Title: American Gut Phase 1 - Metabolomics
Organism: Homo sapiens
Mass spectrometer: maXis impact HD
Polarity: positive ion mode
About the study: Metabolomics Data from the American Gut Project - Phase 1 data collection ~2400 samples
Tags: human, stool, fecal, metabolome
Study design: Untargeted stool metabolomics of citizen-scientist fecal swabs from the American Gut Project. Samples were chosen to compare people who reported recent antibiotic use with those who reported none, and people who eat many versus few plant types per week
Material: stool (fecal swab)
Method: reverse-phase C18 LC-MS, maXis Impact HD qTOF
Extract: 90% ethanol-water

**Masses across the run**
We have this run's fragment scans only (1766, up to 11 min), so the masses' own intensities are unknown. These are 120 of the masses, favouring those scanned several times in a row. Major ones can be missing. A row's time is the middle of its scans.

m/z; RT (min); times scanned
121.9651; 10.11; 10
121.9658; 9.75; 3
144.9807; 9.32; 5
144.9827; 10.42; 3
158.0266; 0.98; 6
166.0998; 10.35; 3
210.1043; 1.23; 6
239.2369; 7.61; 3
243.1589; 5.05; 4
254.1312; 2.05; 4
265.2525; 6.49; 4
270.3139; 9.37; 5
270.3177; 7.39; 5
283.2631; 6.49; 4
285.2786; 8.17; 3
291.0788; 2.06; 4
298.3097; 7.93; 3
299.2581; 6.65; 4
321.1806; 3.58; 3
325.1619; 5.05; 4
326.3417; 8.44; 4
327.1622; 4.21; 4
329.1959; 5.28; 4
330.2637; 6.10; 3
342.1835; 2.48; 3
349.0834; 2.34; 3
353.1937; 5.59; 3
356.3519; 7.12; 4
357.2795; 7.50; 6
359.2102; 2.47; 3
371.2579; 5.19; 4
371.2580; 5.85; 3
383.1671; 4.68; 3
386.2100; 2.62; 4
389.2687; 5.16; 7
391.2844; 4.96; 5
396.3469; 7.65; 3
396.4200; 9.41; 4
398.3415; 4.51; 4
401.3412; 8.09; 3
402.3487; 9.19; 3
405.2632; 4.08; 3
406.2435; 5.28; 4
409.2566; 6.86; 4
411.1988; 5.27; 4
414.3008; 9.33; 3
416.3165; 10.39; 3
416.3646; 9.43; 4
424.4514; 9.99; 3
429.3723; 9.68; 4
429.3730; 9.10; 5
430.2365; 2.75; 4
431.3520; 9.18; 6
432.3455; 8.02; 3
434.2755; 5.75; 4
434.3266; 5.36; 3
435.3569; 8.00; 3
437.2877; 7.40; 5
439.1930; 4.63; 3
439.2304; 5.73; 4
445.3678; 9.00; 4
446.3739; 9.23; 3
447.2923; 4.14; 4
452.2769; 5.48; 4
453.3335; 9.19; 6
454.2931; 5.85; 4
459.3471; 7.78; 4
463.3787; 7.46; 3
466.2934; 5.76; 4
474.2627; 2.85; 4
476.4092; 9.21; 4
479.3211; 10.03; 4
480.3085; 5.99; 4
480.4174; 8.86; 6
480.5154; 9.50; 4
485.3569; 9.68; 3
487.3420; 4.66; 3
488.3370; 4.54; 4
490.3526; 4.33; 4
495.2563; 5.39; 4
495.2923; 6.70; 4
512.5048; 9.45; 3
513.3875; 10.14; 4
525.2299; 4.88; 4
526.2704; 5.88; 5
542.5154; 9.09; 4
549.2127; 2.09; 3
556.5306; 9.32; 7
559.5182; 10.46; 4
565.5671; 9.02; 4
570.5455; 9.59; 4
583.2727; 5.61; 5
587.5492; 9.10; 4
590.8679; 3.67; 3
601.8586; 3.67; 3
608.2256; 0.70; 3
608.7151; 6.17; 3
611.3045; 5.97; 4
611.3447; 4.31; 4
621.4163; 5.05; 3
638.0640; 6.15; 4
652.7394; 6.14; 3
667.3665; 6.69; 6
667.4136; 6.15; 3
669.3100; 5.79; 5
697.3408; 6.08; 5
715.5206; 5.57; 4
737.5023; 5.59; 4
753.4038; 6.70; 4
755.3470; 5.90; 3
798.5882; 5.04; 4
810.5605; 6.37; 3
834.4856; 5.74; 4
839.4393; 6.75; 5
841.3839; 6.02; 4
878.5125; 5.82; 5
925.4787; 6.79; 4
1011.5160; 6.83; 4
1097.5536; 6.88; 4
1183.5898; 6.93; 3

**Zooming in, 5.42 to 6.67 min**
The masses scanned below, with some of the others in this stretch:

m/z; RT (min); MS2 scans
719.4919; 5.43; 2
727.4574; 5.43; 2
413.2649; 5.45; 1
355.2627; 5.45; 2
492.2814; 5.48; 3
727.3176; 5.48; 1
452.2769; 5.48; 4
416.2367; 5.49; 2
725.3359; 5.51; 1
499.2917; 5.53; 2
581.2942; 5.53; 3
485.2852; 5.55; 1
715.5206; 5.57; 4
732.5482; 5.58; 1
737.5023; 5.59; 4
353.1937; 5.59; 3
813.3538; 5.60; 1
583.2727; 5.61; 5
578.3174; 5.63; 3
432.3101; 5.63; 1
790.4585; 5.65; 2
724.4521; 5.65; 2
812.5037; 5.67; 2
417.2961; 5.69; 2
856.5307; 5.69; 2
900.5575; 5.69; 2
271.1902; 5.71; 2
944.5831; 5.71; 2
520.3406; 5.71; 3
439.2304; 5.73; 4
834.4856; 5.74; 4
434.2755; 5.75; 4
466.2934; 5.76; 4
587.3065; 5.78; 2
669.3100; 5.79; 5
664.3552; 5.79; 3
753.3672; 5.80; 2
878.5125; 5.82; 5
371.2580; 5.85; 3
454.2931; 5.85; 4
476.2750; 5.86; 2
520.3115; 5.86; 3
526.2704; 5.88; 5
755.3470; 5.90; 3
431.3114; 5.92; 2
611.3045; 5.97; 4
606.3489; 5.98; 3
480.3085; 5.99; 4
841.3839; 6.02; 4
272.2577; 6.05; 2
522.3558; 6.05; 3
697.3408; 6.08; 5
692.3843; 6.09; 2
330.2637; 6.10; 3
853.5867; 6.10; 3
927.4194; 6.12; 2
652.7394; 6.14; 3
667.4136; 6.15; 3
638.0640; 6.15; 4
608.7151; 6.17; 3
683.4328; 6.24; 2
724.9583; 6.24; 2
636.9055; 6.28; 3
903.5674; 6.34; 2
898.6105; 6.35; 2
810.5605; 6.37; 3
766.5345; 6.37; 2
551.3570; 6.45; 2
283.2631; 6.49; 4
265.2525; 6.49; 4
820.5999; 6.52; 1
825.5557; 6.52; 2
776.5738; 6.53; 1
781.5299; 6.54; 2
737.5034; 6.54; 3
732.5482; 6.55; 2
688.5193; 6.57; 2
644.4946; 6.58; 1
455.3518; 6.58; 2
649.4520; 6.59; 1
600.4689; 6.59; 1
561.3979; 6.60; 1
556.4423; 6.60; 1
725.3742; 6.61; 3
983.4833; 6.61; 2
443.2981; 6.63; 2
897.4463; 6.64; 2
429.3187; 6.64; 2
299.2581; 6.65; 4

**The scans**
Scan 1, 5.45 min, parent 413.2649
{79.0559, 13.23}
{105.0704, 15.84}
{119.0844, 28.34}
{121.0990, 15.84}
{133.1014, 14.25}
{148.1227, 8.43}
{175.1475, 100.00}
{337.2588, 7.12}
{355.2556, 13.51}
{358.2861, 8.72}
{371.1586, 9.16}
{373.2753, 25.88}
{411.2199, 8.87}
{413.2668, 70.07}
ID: Best ion formula, uncertain: C24H38NaO4+. This scan alone may not settle the call. Confidence 0.82.
Peaks: 413.2668 = C24H38NaO4+ (precursor) | 175.1475 = C13H19+ | 133.1014 = C10H13+ | 119.0844 = C9H11+ | 105.0704 = C8H9+
Candidates for C24H38O4 [M+Na]+, with the chance of each: Apocholic acid, CC(CCC(=O)O)C1CCC2=C3CCC4CC(O)CCC4(C)C3CC(O)C21C (0.18) | CC(=O)OCC(C)C1CCC2C3CC=C4CC(O)CC(O)C4(C)C3CCC12C (0.03) | none of these (0.79)

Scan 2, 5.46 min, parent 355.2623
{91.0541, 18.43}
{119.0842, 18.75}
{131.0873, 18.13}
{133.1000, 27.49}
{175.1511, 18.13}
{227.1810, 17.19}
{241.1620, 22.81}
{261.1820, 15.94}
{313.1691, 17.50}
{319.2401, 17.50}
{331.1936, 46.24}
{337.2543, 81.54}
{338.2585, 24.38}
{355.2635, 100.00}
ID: Best ion formula, uncertain: C24H35O2+.

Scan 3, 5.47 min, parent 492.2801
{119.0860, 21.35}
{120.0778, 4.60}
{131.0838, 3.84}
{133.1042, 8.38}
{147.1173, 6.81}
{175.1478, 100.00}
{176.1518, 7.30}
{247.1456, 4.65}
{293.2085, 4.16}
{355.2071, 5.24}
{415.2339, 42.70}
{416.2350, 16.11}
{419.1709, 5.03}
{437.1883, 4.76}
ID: C23H42NO10+; most likely C23H38O10 as [M+NH4]+. No structure assigned. This scan alone may not settle the call. Confidence 0.87.
Peaks: 175.1478 = C13H19+ | 147.1173 = C11H15+ | 119.0860 = C9H11+

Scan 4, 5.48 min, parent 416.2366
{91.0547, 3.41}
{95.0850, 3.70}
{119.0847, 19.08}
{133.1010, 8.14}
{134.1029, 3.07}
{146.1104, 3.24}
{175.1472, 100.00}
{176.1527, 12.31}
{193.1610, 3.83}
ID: [M+H]+ of C23H33N3O2S; best candidate, uncertain: Cc1cc(C(C)(C)C)cc(C)c1CN1CCN(c2ccc(S(N)(=O)=O)cc2)CC1. Confidence 0.52.
Peaks: 175.1472 = C13H19+ | 133.1010 = C10H13+ | 119.0847 = C9H11+
Candidates for C23H33N3O2S [M+H]+, with the chance of each: Cc1cc(C(C)(C)C)cc(C)c1CN1CCN(c2ccc(S(N)(=O)=O)cc2)CC1 (0.52) | none of these (0.48)

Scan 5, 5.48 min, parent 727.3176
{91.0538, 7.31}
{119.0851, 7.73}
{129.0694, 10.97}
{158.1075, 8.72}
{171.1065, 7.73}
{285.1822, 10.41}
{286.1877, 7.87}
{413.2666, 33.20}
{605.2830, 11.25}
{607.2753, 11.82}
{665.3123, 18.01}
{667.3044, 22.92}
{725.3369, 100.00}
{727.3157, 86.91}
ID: Best ion formula, uncertain: C33H52NaO16+. This scan alone may not settle the call.

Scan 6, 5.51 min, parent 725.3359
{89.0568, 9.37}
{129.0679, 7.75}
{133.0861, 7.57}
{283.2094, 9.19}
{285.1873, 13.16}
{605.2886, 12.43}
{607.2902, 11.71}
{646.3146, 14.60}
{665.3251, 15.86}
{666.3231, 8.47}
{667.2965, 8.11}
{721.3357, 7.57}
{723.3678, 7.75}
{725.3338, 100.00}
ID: Best ion formula, uncertain: C34H54NaO15+. This scan alone may not settle the call.

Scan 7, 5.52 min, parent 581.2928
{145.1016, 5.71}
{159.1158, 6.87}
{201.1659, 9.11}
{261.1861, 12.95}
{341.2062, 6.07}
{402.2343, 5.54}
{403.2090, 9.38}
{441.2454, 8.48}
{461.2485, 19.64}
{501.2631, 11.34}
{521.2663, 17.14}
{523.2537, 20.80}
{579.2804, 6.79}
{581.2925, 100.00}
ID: Best ion formula, uncertain: C28H46NaO11+. This scan alone may not settle the call.

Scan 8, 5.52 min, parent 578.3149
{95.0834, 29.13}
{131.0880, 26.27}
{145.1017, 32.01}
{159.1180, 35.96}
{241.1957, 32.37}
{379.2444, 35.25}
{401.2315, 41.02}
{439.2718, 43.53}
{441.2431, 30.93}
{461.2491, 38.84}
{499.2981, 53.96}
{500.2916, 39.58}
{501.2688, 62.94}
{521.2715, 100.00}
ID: Best ion formula, uncertain: C27H48NO12+. This scan alone may not settle the call.

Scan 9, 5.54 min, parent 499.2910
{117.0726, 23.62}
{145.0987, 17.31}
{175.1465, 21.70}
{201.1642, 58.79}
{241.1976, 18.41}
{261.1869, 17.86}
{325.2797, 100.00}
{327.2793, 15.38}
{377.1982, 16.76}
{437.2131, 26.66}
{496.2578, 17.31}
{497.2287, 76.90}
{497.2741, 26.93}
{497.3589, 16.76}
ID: Best ion formula, uncertain: C26H43O9+. This scan alone may not settle the call.

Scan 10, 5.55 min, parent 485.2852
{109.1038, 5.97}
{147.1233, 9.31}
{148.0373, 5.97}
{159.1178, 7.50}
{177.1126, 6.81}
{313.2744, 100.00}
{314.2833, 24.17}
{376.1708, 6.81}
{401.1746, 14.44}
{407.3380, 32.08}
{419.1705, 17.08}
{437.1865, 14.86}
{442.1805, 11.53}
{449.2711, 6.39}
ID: Best ion formula, uncertain: C22H46O9P+. This scan alone may not settle the call.

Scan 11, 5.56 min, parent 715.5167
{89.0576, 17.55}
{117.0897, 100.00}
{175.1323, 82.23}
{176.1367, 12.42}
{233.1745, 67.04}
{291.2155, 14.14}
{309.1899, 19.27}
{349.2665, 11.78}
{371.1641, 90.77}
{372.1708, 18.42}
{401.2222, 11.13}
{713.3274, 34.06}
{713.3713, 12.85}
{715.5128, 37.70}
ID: Likely PPG (12), CC(O)COC(C)COC(C)COC(C)COC(C)COC(C)COC(C)COC(C)COC(C)COC(C)COC(C)COC(C)CO (C36H74O13, [M+H]+). This scan alone may not settle the call. Confidence 0.74.
Peaks: 715.5128 = C36H75O13+ (precursor) | 309.1899 = C14H29O7+ | 291.2155 = C15H31O5+ | 233.1745 = C12H25O4+ | 175.1323 = C9H19O3+ | 117.0897 = C6H13O2+
Candidates for C36H74O13 [M+H]+, with the chance of each: PPG (12), CC(O)COC(C)COC(C)COC(C)COC(C)COC(C)COC(C)COC(C)COC(C)COC(C)COC(C)COC(C)CO (0.74) | none of these (0.26)

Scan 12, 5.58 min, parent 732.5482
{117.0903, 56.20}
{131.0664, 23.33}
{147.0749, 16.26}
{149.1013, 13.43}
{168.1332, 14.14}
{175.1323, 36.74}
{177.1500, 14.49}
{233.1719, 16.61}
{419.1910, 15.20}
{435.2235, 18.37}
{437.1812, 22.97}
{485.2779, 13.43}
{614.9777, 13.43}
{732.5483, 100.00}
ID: Appears at about the same time as scan 11, and together they fit one molecule, C36H74O13, as [M+H]+ there and [M+NH4]+ here. So this ion is probably C36H78NO13+.

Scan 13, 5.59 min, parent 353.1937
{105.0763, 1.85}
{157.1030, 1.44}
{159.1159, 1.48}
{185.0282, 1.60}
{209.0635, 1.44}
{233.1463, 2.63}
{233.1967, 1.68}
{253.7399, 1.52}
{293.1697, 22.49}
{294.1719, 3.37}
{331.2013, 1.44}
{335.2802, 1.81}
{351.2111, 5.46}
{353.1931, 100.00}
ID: Best ion formula, uncertain: C17H30NaO6+. This scan alone may not settle the call.

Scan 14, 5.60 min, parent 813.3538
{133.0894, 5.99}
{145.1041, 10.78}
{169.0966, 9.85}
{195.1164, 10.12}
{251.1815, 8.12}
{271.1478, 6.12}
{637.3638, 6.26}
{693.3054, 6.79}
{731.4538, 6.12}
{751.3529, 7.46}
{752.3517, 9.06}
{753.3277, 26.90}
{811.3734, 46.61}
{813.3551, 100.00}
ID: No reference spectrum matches. No confident formula. Fragments with one fitting formula: 169.0966 C8H13N2O2+.

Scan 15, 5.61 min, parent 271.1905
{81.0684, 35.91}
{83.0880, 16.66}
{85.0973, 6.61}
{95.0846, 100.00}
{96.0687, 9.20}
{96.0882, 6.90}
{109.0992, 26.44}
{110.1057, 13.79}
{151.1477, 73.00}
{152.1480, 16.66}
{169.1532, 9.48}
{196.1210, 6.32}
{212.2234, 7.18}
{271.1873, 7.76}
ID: C15H27O4+; most likely C15H26O4 as [M+H]+. No structure assigned. This scan alone may not settle the call. Confidence 0.88.
Peaks: 271.1873 = C15H27O4+ (precursor) | 151.1477 = C11H19+ loss of C4H8O4 | 95.0846 = C7H11+ loss of C8H16O4

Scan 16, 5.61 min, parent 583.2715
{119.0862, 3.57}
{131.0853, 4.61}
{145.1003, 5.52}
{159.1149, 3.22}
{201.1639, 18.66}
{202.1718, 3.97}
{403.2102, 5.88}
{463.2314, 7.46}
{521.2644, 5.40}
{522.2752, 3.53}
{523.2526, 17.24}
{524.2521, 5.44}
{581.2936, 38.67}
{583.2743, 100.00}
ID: Best ion formula, uncertain: C27H44NaO12+. This scan alone may not settle the call. Confidence 0.86.
Peaks: 583.2743 = C27H44NaO12+ (precursor) | 523.2526 = C27H39O10+ | 463.2314 = C25H35O8+ | 202.1718 = C15H22+• | 201.1639 = C15H21+ | 145.1003 = C11H13+ | 131.0853 = C10H11+

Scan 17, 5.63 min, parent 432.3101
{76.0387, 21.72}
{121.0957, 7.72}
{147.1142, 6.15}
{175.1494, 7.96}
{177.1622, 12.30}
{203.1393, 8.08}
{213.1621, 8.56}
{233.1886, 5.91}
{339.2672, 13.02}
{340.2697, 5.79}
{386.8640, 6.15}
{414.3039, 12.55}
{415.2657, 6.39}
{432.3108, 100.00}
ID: Composition C26H42NO4+; not identified further.

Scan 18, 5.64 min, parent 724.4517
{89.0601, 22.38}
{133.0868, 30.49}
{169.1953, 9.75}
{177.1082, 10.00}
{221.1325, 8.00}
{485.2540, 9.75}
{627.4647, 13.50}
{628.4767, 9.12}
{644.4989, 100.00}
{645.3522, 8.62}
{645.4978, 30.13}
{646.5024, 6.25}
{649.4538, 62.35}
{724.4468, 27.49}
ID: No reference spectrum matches. No confident formula. Fragments with one fitting formula: 169.1953 C12H25+, 89.0601 C4H9O2+. Commonly read as 89.0601 (polyethylene glycol unit), though other structures fit.

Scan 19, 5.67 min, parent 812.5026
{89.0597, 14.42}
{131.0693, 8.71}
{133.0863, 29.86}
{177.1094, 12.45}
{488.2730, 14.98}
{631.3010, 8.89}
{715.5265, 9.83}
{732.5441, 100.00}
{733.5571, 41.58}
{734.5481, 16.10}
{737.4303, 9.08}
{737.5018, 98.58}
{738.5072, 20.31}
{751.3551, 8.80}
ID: Best ion formula, uncertain: C38H76NaO16+. The selected precursor is its M+1 isotope peak.

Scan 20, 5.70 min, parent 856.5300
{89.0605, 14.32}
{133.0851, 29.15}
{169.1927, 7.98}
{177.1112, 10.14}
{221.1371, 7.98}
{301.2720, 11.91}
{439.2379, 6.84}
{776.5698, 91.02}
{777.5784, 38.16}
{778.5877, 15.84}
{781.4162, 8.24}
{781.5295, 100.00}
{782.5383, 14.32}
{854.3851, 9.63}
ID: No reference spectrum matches. No confident formula. Precursor loses SO3 to 776.5698.

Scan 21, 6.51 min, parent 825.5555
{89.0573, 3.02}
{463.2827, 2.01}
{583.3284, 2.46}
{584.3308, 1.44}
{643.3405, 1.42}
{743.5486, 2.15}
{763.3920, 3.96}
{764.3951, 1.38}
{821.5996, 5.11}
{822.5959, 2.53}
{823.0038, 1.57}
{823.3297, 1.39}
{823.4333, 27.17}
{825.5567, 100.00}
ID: Best ion formula, uncertain: C40H82NaO15+. Another ion of the same compound would help confirm this.

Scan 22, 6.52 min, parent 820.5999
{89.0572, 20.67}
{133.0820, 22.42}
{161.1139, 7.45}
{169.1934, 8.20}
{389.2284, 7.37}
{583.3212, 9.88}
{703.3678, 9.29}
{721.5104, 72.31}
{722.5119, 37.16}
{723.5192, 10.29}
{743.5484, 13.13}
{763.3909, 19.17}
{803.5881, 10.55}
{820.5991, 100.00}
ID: Best ion formula, uncertain: C40H86NO15+. This scan alone may not settle the call.

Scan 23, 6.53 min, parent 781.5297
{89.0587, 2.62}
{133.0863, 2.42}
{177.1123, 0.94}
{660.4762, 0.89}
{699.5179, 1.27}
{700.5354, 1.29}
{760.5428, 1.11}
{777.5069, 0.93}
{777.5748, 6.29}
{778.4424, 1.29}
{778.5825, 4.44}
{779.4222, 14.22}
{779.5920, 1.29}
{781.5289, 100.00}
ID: Best ion formula, uncertain: C38H78NaO14+. Another ion of the same compound would help confirm this.

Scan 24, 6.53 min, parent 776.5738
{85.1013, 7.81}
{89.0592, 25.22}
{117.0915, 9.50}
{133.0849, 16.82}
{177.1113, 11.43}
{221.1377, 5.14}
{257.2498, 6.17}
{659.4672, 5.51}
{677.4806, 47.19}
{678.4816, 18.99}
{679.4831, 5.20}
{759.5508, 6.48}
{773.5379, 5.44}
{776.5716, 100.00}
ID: C38H82NO14+; most likely C38H78O14 as [M+NH4]+. No structure assigned. Confidence 0.75.
Peaks: 776.5716 = C38H82NO14+ (precursor) | 677.4806 = C36H69O11+ | 221.1377 = C10H21O5+ | 177.1113 = C8H17O4+ | 133.0849 = C6H13O3+ | 117.0915 = C6H13O2+ | 89.0592 = C4H9O2+ | 85.1013 = C6H13+
Candidates for C38H78O14 [M+NH4]+, with the chance of each: CCCCCCCCCCCCOCCOCCOCCOCCOCCOCCOCCOCCOCCOCCOCCOCCOCCO (0.31) | none of these (0.69)

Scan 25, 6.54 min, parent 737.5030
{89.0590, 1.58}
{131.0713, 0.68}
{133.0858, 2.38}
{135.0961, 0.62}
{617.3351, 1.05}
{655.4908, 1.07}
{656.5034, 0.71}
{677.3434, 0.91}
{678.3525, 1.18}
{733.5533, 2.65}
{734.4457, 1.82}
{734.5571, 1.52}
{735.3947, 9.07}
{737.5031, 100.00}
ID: Best ion formula, uncertain: C36H74NaO13+. Another ion of the same compound would help confirm this.

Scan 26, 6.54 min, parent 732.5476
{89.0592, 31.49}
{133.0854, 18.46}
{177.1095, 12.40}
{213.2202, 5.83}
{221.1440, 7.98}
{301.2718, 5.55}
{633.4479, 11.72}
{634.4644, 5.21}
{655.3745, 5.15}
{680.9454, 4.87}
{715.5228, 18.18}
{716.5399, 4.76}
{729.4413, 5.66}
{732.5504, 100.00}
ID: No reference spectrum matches. No confident formula. Fragments with one fitting formula: 133.0854 C6H13O3+, 89.0592 C4H9O2+. Commonly read as 133.0854 (polyethylene glycol unit), 89.0592 (polyethylene glycol unit), though other structures fit.

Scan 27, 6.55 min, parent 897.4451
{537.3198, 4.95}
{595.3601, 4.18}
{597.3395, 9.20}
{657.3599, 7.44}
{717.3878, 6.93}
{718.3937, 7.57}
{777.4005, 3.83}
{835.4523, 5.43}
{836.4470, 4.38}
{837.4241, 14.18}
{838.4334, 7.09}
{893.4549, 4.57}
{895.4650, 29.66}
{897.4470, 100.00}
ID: Best ion formula, uncertain: C43H70NaO18+. This scan alone may not settle the call. Confidence 0.79.
Peaks: 897.4470 = C43H70NaO18+ (precursor) | 836.4470 = C42H69NaO15+• | 657.3599 = C35H54NaO10+ | 597.3395 = C33H50NaO8+ | 595.3601 = C34H52NaO7+

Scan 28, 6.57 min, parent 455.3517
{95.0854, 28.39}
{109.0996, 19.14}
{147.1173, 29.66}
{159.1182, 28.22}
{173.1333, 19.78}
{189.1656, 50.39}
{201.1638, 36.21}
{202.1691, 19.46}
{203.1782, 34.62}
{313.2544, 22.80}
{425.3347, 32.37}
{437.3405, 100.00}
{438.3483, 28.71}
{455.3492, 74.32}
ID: Composition C30H47O3+; not identified further.

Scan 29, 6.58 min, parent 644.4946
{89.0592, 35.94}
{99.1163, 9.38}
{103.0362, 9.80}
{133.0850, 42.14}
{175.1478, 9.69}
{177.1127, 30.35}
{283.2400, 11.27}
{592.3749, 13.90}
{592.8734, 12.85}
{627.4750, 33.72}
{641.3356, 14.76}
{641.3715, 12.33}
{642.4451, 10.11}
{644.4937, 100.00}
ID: Likely CCCCCCCCCCCCOCCOCCOCCOCCOCCOCCOCCOCCOCCOCCO or a close isomer (C32H66O11, [M+NH4]+).

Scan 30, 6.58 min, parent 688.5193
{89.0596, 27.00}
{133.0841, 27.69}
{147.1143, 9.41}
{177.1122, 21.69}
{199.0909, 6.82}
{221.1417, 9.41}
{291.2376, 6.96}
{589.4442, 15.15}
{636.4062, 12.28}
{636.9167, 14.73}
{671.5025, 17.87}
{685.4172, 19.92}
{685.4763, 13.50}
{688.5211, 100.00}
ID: Composition C34H74NO12+; not identified further. This scan alone may not settle the call.

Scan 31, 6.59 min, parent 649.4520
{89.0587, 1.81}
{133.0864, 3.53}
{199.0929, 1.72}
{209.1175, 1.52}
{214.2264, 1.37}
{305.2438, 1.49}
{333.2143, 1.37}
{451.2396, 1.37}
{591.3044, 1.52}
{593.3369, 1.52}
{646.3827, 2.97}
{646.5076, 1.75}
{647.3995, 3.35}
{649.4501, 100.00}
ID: Elutes with scan 29, and together they fit one molecule, C32H66O11, as [M+NH4]+ there and [M+Na]+ here. That would make the ion C32H66NaO11+.

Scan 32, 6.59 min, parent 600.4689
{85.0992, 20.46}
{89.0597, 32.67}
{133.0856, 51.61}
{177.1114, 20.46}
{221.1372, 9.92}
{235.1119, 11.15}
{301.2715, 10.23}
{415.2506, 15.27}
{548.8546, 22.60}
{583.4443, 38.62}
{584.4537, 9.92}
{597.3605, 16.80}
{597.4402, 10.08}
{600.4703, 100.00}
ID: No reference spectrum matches. No confident formula. Fragments with one fitting formula: 133.0856 C6H13O3+, 89.0597 C4H9O2+. Commonly read as 133.0856 (polyethylene glycol unit), 89.0597 (polyethylene glycol unit), though other structures fit.

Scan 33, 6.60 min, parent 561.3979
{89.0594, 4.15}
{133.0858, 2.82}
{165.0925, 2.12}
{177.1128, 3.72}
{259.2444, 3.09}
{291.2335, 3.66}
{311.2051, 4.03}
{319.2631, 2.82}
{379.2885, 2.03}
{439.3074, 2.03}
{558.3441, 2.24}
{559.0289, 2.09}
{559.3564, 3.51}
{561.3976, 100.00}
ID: Best ion formula, uncertain: C28H58NaO9+. This scan alone may not settle the call.

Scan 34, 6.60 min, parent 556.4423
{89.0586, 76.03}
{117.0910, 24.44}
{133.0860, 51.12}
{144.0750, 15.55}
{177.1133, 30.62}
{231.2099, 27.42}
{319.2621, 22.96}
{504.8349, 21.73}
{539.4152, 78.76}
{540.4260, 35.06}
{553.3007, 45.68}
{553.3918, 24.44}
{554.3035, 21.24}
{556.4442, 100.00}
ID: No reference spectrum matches. No confident formula. Precursor loses NH3 to 539.4152. Fragments with one fitting formula: 133.0860 C6H13O3+, 117.0910 C6H13O2+. Commonly read as 133.0860 (polyethylene glycol unit), though other structures fit.

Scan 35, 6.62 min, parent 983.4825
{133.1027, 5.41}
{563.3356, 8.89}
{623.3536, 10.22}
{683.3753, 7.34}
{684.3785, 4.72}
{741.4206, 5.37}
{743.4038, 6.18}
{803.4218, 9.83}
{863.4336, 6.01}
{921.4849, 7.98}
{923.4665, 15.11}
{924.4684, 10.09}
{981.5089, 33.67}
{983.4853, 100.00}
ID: Best ion formula, uncertain: C47H76NaO20+.

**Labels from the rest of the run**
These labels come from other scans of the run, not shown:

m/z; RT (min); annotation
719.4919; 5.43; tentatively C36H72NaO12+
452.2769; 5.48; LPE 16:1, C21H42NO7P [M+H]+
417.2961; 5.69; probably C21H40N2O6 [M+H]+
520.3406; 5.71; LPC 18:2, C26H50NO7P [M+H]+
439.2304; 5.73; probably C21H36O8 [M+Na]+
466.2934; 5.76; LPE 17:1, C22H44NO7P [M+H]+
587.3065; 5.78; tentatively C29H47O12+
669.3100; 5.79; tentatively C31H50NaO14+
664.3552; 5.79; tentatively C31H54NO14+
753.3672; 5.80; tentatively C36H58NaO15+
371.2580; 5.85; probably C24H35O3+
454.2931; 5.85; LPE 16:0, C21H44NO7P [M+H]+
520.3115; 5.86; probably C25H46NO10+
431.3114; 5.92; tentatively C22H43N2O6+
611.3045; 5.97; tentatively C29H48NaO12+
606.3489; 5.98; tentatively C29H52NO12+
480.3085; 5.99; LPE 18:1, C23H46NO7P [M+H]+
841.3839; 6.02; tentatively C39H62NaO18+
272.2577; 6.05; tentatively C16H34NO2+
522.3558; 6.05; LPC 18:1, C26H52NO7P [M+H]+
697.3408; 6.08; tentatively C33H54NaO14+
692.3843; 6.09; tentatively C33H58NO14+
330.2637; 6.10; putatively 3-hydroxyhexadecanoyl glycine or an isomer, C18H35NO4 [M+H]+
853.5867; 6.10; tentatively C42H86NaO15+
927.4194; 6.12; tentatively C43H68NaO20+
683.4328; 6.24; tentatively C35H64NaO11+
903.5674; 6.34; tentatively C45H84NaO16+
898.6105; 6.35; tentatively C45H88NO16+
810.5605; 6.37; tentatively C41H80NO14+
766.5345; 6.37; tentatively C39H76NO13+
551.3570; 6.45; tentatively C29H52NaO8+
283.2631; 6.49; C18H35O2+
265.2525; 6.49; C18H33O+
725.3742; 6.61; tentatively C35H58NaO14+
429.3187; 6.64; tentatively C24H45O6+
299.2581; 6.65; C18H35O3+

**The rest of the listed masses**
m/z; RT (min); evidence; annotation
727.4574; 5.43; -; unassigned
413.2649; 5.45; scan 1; tentatively C24H38NaO4+
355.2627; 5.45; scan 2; tentatively C24H35O2+
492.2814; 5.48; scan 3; probably C23H38O10 [M+NH4]+
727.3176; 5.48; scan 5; tentatively C33H52NaO16+
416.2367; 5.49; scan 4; tentatively Cc1cc(C(C)(C)C)cc(C)c1CN1CCN(c2ccc(S(N)(=O)=O)cc2)CC1, C23H33N3O2S [M+H]+
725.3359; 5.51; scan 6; tentatively C34H54NaO15+
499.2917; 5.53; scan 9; tentatively C26H43O9+
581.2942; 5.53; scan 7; tentatively C28H46NaO11+
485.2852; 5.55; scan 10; tentatively C22H46O9P+
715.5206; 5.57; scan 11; likely PPG (12), C36H74O13 [M+H]+, usually a lab contaminant
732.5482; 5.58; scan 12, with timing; probably [M+NH4]+ of the molecule that gives 715.5206 (likely PPG (12)), usually a lab contaminant
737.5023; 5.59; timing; probably [M+Na]+ of the molecule that gives 715.5206 (likely PPG (12)), usually a lab contaminant
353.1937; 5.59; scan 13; tentatively C17H30NaO6+
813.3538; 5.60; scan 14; unassigned
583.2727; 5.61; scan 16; tentatively C27H44NaO12+
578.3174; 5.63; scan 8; tentatively C27H48NO12+
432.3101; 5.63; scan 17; probably C26H42NO4+
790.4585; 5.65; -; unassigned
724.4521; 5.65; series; likely a PEG-type polymer or detergent, in a series with steps of C2H4O
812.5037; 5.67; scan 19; perhaps an isotope peak of C38H76NaO16+, in a PEG-type series, so probably a contaminant
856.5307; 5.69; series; likely a PEG-type polymer or detergent, in a series with steps of C2H4O
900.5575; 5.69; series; likely a PEG-type polymer or detergent, in a series with steps of C2H4O
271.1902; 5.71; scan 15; probably C15H26O4 [M+H]+
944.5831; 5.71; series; likely a PEG-type polymer or detergent, in a series with steps of C2H4O
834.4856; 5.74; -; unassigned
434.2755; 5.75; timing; probably [M+NH4]+ of the molecule that gives 439.2304 (C21H36O8)
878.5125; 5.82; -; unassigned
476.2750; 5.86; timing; probably [M+Na]+ of the molecule that gives 454.2931 (LPE 16:0)
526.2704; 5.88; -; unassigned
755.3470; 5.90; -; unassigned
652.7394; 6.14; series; likely a PEG-type polymer or detergent, in a series with steps of C2H4O
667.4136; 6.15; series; likely a PEG-type polymer or detergent, in a series with steps of C2H4O
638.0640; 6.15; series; likely a PEG-type polymer or detergent, in a series with steps of C2H4O
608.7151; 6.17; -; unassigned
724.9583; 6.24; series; likely a PEG-type polymer or detergent, in a series with steps of C2H4O
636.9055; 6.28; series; likely a PEG-type polymer or detergent, in a series with steps of C2H4O
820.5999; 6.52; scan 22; tentatively C40H86NO15+
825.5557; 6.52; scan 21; tentatively C40H82NaO15+
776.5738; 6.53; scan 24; probably C38H78O14 [M+NH4]+
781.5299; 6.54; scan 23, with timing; probably [M+Na]+ of the molecule that gives 776.5738 (C38H78O14)
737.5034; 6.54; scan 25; tentatively C36H74NaO13+
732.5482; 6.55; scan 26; unassigned
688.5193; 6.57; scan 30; probably C34H74NO12+
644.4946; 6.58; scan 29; likely CCCCCCCCCCCCOCCOCCOCCOCCOCCOCCOCCOCCOCCOCCO or an isomer, C32H66O11 [M+NH4]+, usually a lab contaminant
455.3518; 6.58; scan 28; probably C30H47O3+
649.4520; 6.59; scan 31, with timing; probably [M+Na]+ of the molecule that gives 644.4946 (likely CCCCCCCCCCCCOCCOCCOCCOCCOCCOCCOCCOCCOCCOCCO or an isomer), usually a lab contaminant
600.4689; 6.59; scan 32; unassigned
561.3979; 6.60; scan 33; tentatively C28H58NaO9+
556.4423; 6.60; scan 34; unassigned
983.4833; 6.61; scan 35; tentatively C47H76NaO20+
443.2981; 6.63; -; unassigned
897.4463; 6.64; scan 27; tentatively C43H70NaO18+

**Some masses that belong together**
- At 5.57 min, 3 masses probably come from one molecule, likely PPG (12) (C36H74O13), usually a lab contaminant: 715.5206 [M+H]+, 737.5023 [M+Na]+ and 732.5482 [M+NH4]+.
- At 5.73 min, 2 masses probably come from one molecule, C21H36O8: 439.2304 [M+Na]+ and 434.2755 [M+NH4]+.
- At 5.85 min, 2 masses probably come from one molecule, LPE 16:0 (C21H44NO7P): 454.2931 [M+H]+ and 476.2750 [M+Na]+.
- At 6.53 min, 2 masses probably come from one molecule, C38H78O14: 776.5738 [M+NH4]+ and 781.5299 [M+Na]+.
- At 6.58 min, 2 masses probably come from one molecule, likely CCCCCCCCCCCCOCCOCCOCCOCCOCCOCCOCCOCCOCCOCCO or an isomer (C32H66O11), usually a lab contaminant: 644.4946 [M+NH4]+ and 649.4520 [M+Na]+.